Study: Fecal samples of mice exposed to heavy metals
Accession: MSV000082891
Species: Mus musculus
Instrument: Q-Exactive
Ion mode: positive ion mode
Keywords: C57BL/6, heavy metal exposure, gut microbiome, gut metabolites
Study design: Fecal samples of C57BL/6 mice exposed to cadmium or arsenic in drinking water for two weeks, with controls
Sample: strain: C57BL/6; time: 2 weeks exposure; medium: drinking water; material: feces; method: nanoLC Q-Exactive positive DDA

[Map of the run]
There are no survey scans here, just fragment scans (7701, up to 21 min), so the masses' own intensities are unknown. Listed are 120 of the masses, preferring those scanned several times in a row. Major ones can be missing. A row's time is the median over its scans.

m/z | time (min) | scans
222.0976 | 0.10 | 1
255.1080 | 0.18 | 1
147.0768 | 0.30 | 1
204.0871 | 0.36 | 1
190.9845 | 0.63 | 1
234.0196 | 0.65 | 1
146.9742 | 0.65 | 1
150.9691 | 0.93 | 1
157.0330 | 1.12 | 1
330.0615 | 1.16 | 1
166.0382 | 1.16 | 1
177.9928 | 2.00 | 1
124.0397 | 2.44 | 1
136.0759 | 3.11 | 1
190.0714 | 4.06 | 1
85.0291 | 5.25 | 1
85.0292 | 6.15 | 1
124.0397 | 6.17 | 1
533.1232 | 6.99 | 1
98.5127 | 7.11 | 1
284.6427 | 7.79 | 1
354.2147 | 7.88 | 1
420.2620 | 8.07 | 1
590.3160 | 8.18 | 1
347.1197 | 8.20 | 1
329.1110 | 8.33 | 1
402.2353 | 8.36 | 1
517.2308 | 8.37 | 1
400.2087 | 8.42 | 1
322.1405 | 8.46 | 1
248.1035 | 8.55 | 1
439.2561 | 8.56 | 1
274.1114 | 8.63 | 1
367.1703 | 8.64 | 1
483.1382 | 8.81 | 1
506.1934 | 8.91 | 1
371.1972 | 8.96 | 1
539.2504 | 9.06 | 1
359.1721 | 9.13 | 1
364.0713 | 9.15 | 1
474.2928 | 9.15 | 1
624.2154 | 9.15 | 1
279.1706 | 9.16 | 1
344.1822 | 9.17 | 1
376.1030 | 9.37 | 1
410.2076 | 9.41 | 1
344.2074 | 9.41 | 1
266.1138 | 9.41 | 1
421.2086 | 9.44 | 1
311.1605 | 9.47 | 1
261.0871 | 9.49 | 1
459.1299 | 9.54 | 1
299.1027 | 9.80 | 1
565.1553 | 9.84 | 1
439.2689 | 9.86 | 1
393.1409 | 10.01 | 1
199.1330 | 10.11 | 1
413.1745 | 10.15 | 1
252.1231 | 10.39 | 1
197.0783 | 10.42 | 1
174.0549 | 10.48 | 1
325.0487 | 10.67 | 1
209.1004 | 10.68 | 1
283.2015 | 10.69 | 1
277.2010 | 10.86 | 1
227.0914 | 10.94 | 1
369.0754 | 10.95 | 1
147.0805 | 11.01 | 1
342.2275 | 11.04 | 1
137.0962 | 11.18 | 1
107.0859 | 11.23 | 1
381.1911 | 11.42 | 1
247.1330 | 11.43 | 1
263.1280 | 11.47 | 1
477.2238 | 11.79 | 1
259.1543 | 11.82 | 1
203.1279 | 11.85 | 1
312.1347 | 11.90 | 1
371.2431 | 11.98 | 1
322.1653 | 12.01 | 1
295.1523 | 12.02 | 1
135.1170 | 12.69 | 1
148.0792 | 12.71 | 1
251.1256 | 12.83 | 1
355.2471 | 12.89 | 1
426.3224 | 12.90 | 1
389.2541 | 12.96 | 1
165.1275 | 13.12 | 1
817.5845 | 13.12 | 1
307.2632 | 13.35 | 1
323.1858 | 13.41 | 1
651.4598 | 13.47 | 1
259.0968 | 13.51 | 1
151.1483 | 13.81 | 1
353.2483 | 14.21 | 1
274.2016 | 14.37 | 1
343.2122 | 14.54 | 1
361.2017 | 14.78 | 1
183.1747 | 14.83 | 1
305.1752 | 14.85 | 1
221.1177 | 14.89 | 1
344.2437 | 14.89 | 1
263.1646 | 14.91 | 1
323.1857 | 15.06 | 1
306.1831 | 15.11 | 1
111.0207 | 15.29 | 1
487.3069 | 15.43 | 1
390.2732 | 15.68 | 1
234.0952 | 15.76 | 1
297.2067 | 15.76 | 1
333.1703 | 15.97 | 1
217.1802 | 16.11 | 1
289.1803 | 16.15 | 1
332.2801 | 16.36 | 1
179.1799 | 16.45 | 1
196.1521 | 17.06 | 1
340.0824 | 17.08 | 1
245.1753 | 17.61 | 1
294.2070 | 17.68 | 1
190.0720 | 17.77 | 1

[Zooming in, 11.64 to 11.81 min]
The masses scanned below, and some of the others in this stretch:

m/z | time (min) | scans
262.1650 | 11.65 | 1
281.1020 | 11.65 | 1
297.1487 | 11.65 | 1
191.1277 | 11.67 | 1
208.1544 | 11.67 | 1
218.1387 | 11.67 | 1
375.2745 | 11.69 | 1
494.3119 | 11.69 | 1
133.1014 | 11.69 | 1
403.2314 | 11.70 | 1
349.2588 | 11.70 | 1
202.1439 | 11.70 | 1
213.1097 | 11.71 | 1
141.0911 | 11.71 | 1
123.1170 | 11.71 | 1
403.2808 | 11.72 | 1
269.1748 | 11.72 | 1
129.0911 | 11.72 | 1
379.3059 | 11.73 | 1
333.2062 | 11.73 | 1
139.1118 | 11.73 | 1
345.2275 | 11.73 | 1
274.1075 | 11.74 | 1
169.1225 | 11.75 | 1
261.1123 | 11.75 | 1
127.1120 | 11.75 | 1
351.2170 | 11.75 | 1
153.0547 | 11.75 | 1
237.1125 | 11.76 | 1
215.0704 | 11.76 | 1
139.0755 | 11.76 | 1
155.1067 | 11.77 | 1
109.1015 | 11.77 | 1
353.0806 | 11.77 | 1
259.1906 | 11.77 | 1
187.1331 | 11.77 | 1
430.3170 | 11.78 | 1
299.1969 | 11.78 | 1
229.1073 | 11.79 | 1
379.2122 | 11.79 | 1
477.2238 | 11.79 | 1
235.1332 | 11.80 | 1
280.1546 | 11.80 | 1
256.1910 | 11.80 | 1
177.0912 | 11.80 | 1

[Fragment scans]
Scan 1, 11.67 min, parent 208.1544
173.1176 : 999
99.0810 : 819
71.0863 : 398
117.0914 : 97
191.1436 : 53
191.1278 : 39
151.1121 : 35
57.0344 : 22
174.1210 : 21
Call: Neutral losses: H2O + NH3 to 173.1176. [M+NH4]+ of C9H18O4; best candidate, uncertain: [(2R)-2,3-dihydroxypropyl] hexanoate, CCCCCC(=O)OCC(O)CO. Confidence 0.53. Likely class: Glycerolipids.
Candidates for C9H18O4 [M+NH4]+, with the chance of each:
  [(2R)-2,3-dihydroxypropyl] hexanoate, CCCCCC(=O)OCC(O)CO (53%)
  none of these (47%)

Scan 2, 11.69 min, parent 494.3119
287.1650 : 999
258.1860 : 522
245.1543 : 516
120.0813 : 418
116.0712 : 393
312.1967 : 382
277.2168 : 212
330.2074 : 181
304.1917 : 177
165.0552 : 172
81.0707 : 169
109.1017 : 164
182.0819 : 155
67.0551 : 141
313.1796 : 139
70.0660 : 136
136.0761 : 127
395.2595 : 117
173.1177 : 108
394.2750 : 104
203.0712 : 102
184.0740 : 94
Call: C27H44NO7+; most likely C27H43NO7 as [M+H]+. No structure assigned. Confidence 0.86.

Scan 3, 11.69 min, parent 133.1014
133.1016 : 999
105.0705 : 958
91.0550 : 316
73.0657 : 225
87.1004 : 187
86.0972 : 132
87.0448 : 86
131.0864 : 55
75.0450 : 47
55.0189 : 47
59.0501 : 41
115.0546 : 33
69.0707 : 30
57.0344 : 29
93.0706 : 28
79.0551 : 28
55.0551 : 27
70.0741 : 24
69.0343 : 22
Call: Neutral losses: C2H4 to 105.0705, C3H6 to 91.0550. Low-mass fragments fit 131.0864 C10H11+, 105.0705 C8H9+, 91.0550 C7H7+. Possible markers: 91.0550 (benzyl or tropylium).

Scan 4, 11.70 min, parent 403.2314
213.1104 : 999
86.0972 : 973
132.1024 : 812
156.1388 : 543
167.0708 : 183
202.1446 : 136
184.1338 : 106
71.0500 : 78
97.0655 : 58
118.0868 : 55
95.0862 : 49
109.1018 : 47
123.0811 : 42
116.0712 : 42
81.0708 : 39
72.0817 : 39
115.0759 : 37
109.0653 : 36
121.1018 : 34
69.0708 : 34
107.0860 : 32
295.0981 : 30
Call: Appears at about the same time as scan 1, and the two masses fit one molecule, C9H18O4, as [M+NH4]+ there and [2M+Na]+ here. Without that clue: Low-mass fragments fit 118.0868 C5H12NO2+, 97.0655 C6H9O+, 86.0972 C5H12N+, 71.0500 C4H7O+. Possible markers: 86.0972 (leucine or isoleucine immonium).

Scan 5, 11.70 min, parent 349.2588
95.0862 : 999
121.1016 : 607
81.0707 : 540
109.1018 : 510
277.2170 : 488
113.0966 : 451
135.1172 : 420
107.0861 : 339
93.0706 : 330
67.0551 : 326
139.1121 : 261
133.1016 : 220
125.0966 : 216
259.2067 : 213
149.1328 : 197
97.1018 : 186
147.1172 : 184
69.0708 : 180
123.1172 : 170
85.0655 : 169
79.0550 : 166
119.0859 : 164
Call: C18H37O6+; most likely C18H36O6 as [M+H]+. No structure assigned. Confidence 0.95. Likely class: Fatty Acyls.
Candidates for C18H36O6 [M+H]+, with the chance of each:
  9,10,12,13-Tetrahydroxyoctadecanoic acid, CCCCCC(O)C(O)CC(O)C(O)CCCCCCCC(=O)O (19%)
  O=C(O)CCCCCCCC(O)CCC(O)C(O)CCCCCO (in silico) (5%)
  none of these (76%)

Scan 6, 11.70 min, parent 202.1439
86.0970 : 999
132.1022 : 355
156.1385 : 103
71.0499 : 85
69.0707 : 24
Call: C10H20NO3+; most likely C10H19NO3 as [M+H]+. No structure assigned. Confidence 1.00. Likely class: Carboxylic acids and derivatives.

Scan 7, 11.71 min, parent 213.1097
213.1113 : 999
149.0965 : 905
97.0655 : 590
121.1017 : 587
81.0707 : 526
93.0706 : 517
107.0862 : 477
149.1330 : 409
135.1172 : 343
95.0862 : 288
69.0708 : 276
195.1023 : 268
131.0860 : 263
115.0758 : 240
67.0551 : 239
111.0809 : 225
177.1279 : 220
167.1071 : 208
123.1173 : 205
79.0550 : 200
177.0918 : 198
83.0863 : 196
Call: Low-mass fragments fit 83.0863 C6H11+, 69.0708 C5H9+.

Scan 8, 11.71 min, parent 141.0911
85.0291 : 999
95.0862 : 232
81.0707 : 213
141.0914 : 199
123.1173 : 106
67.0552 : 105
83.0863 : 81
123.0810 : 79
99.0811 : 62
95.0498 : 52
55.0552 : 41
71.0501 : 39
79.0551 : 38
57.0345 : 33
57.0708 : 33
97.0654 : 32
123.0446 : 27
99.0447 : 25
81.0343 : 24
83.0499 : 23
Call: The ion is C8H13O2+. Confidence 1.00.

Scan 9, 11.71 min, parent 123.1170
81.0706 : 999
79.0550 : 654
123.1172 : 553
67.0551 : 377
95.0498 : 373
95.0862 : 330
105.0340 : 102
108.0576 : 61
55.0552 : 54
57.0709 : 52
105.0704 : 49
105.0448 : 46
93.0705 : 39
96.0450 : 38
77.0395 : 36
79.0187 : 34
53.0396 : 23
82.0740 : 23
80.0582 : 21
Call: The ion is C9H15+. Confidence 1.00.

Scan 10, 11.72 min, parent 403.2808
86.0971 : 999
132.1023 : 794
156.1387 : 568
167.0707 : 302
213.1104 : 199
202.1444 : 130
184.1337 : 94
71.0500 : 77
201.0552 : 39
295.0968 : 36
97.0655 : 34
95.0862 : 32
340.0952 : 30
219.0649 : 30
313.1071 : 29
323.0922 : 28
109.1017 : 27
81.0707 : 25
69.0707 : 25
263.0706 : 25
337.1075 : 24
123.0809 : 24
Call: Comes out with scan 6, and the two masses fit one molecule, C10H19NO3, as [M+H]+ there and [2M+H]+ here. The ion is then C20H39N2O6+.
Candidates for C10H19NO3 [2M+H]+, with the chance of each:
  C4:0 N-Acyl Leucine, CCCC(=O)NC(CC(C)C)C(=O)O (21%)
  N-butyryl-isoleucine, CCCC(=O)NC(C(=O)O)C(C)CC (14%)
  2-(butanoylamino)hexanoic acid, CCCCC(NC(=O)CCC)C(=O)O (6%)
  none of these (59%)

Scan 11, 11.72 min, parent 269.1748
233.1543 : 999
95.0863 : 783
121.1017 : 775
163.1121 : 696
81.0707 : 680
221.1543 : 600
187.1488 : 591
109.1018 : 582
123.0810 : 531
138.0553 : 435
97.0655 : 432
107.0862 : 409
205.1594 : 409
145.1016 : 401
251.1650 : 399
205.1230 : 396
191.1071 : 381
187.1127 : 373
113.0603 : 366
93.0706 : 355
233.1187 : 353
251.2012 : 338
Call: Neutral losses: H2O to 251.1650, 2 H2O to 233.1543, CH2O2 + H2O to 205.1594. Low-mass fragments fit 121.1017 C9H13+, 109.1018 C8H13+, 97.0655 C6H9O+, 95.0863 C7H11+, 81.0707 C6H9+.

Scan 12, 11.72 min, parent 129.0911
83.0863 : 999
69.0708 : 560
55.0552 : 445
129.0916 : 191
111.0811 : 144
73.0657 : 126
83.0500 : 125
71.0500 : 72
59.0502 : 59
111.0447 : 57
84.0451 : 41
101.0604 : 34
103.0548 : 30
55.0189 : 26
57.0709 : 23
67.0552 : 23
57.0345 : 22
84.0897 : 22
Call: C7H13O2+; most likely C7H12O2 as [M+H]+. No structure assigned. Confidence 0.90.

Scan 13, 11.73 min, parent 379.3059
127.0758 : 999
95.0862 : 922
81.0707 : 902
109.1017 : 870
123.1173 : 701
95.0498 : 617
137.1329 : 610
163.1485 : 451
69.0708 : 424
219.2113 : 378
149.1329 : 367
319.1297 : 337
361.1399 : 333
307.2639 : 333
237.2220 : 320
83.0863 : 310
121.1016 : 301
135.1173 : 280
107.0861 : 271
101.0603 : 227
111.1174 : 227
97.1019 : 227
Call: Ion formula probably C20H43O6+. Another ion of the same compound would help confirm this. Confidence 0.82.

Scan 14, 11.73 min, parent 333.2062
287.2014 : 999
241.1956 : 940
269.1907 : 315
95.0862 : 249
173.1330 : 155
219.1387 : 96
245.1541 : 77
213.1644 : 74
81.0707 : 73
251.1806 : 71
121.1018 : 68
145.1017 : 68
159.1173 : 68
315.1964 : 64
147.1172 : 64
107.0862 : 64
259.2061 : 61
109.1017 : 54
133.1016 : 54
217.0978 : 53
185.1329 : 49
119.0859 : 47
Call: The ion is C20H29O4+. Confidence 1.00.

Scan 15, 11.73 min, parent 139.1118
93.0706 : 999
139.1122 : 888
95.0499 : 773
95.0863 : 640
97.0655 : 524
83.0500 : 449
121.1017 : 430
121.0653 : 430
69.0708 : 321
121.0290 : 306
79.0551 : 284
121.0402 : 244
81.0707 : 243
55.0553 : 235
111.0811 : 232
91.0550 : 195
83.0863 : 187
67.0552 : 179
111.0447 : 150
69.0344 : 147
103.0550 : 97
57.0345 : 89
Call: The ion is C9H15O+. Confidence 1.00.

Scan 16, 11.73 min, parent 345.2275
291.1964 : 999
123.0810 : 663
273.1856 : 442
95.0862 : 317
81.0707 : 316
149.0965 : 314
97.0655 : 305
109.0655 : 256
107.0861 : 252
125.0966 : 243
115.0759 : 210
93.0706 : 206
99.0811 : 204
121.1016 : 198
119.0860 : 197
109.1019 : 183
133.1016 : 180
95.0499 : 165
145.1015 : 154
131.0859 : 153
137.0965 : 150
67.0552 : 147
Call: Neutral losses: 3 H2O to 291.1964. [M+H]+ of C18H32O6; a weak lead is delta14-9-PhytoF, CCC(O)C=CC(O)C1CC(O)C(CCCCCCCC(=O)O)O1 or something close to it. Confidence 0.51.
Candidates for C18H32O6 [M+H]+, with the chance of each:
  delta14-9-PhytoF, CCC(O)C=CC(O)C1CC(O)C(CCCCCCCC(=O)O)O1 (11%)
  delta14-10-PhytoF, CCC(O)C=CC1OC(C(O)CCCCCCCC(=O)O)CC1O (5%)
  FA 18:2+4O, CCC(O)C1CC(O)C(C=CC(O)CCCCCCCC(=O)O)O1 (5%)
  none of these (79%)

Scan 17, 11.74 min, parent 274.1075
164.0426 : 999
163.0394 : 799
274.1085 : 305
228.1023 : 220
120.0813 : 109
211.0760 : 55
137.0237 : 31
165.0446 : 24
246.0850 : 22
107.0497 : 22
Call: Neutral losses: CH2O2 to 228.1023. C15H16NO4+; most likely C15H15NO4 as [M+H]+. No structure assigned. Confidence 0.71. Likely class: Carboxylic acids and derivatives. A better scan would help confirm this.

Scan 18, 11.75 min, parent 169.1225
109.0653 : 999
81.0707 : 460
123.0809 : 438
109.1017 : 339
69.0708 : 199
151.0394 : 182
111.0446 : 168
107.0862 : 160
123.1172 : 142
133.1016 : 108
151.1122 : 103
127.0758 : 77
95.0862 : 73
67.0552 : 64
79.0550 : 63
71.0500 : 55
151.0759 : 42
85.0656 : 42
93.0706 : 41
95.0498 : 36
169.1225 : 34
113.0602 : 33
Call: The ion is C10H17O2+. Confidence 1.00.

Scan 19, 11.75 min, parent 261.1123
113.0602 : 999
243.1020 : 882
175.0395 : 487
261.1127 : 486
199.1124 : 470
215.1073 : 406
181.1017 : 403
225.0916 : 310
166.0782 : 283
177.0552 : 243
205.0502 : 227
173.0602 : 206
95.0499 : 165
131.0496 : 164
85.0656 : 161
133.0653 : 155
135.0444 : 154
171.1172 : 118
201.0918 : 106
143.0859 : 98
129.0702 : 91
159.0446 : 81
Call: The ion is C15H17O4+. Confidence 1.00.

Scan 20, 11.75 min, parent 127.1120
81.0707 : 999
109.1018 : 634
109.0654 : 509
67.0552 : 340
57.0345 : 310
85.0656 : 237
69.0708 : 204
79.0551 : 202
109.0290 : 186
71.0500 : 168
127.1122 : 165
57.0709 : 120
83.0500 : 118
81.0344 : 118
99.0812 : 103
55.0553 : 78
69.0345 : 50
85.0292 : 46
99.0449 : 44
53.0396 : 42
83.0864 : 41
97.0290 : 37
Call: C8H15O+; most likely C8H14O as [M+H]+. No structure assigned. Confidence 0.94.

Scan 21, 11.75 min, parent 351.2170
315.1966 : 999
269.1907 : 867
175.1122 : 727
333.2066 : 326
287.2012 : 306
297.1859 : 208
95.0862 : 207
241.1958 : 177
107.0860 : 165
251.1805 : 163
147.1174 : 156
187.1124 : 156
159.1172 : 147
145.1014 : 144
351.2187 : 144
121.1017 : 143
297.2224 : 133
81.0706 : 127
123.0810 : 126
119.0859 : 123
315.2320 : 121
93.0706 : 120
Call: The ion is C20H31O5+. Confidence 1.00.

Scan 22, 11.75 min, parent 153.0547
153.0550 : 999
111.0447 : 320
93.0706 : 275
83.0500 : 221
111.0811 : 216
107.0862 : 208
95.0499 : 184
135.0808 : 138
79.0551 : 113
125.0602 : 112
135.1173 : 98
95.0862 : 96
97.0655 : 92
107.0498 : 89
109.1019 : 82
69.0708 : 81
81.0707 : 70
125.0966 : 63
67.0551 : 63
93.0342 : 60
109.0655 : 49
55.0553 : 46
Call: The ion is C8H9O3+. Confidence 1.00.

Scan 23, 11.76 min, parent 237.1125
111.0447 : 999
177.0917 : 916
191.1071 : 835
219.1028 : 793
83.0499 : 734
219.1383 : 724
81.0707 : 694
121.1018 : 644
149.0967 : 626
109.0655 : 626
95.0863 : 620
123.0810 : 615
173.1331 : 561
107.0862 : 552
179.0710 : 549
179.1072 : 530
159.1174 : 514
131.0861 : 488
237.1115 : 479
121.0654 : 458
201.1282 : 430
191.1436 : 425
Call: The ion is C13H17O4+. Confidence 0.98.

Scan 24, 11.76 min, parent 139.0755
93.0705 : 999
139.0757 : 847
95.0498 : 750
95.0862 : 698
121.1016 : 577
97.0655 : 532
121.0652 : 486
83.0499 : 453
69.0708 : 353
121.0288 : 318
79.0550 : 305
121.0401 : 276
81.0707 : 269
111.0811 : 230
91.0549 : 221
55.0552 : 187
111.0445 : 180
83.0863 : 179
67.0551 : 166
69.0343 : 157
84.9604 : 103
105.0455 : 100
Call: The ion is C8H11O2+. Confidence 1.00.

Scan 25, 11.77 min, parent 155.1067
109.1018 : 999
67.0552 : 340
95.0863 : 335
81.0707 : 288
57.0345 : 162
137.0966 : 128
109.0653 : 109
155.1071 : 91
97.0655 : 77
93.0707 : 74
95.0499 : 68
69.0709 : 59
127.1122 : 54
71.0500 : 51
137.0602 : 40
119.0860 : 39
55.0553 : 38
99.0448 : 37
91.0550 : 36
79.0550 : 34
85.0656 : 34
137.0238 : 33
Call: The ion is C9H15O2+. Confidence 1.00.

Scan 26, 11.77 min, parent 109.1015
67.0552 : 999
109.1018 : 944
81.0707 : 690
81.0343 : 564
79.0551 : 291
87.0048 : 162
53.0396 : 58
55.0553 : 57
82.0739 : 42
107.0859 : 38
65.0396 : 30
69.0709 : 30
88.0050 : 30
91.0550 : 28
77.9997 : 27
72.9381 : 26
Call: The ion is C8H13+. Confidence 0.97.

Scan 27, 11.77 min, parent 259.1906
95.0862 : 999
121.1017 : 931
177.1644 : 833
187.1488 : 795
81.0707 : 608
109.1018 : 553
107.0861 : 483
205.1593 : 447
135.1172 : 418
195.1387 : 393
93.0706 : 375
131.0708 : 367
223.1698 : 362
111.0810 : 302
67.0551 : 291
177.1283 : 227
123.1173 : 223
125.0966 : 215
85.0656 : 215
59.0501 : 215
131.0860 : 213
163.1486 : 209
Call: C14H27O4+; most likely C14H26O4 as [M+H]+. No structure assigned. Confidence 0.88.

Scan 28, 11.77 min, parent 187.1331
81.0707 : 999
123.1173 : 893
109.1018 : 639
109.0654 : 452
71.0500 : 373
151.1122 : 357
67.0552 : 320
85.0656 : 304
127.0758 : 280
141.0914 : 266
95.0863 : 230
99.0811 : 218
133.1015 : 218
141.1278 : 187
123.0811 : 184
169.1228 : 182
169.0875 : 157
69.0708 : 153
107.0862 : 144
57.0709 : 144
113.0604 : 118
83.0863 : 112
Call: The ion is C10H19O3+. Confidence 1.00.

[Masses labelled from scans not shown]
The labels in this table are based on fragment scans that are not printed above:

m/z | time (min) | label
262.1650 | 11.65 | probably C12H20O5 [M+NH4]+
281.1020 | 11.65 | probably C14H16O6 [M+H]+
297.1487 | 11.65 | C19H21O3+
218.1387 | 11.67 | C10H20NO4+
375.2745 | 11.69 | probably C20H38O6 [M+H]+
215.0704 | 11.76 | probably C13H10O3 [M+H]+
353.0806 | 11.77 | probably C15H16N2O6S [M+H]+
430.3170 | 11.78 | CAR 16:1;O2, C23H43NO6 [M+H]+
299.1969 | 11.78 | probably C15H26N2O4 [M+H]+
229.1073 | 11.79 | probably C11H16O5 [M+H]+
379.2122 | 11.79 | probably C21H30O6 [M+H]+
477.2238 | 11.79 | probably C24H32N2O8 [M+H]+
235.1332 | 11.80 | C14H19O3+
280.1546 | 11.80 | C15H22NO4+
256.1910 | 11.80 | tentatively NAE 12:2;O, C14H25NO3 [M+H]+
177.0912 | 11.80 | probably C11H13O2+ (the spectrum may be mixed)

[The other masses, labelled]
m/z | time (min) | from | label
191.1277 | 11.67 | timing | probably [M+H]+ of the molecule that gives 208.1544 (tentatively [(2R)-2,3-dihydroxypropyl] hexanoate)
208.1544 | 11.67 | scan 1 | tentatively [(2R)-2,3-dihydroxypropyl] hexanoate, C9H18O4 [M+NH4]+
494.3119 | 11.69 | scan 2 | probably C27H43NO7 [M+H]+
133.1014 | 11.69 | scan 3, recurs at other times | unassigned (perhaps background, or a peak's tail)
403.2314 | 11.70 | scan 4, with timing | probably [2M+Na]+ of the molecule that gives 208.1544 (tentatively [(2R)-2,3-dihydroxypropyl] hexanoate)
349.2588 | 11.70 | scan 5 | probably C18H36O6 [M+H]+
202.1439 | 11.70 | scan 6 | probably C10H19NO3 [M+H]+
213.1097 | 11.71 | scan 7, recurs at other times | unassigned (perhaps background, or a peak's tail)
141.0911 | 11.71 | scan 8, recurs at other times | C8H13O2+ (perhaps background, or a peak's tail)
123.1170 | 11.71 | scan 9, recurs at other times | C9H15+ (perhaps background, or a peak's tail)
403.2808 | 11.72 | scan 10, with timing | probably [2M+H]+ of the molecule that gives 202.1439 (C10H19NO3)
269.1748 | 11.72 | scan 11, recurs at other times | unassigned (perhaps background, or a peak's tail)
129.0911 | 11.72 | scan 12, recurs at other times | probably C7H12O2 [M+H]+ (perhaps background, or a peak's tail)
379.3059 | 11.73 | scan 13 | tentatively C20H43O6+
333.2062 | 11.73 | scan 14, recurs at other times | C20H29O4+ (perhaps background, or a peak's tail)
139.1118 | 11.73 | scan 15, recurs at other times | C9H15O+ (perhaps background, or a peak's tail)
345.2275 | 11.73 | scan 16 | tentatively delta14-9-PhytoF or an isomer, C18H32O6 [M+H]+
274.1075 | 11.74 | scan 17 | probably C15H15NO4 [M+H]+
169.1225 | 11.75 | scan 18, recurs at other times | C10H17O2+ (perhaps background, or a peak's tail)
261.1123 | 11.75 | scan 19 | C15H17O4+
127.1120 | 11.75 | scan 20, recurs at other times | probably C8H14O [M+H]+ (perhaps background, or a peak's tail)
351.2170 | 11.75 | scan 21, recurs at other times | C20H31O5+ (perhaps background, or a peak's tail)
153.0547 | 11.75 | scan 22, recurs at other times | C8H9O3+ (perhaps background, or a peak's tail)
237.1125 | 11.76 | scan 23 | C13H17O4+
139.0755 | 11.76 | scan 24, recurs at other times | C8H11O2+ (perhaps background, or a peak's tail)
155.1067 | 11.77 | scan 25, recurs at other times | C9H15O2+ (perhaps background, or a peak's tail)
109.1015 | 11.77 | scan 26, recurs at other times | C8H13+ (perhaps background, or a peak's tail)
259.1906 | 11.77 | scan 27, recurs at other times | probably C14H26O4 [M+H]+ (perhaps background, or a peak's tail)
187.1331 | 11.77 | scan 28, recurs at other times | C10H19O3+ (perhaps background, or a peak's tail)

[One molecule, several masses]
- At 11.67 min, 3 masses probably come from one molecule, tentatively [(2R)-2,3-dihydroxypropyl] hexanoate (C9H18O4): 208.1544 [M+NH4]+, 191.1277 [M+H]+ and 403.2314 [2M+Na]+.
- At 11.70 min, 2 masses probably come from one molecule, C10H19NO3: 202.1439 [M+H]+ and 403.2808 [2M+H]+.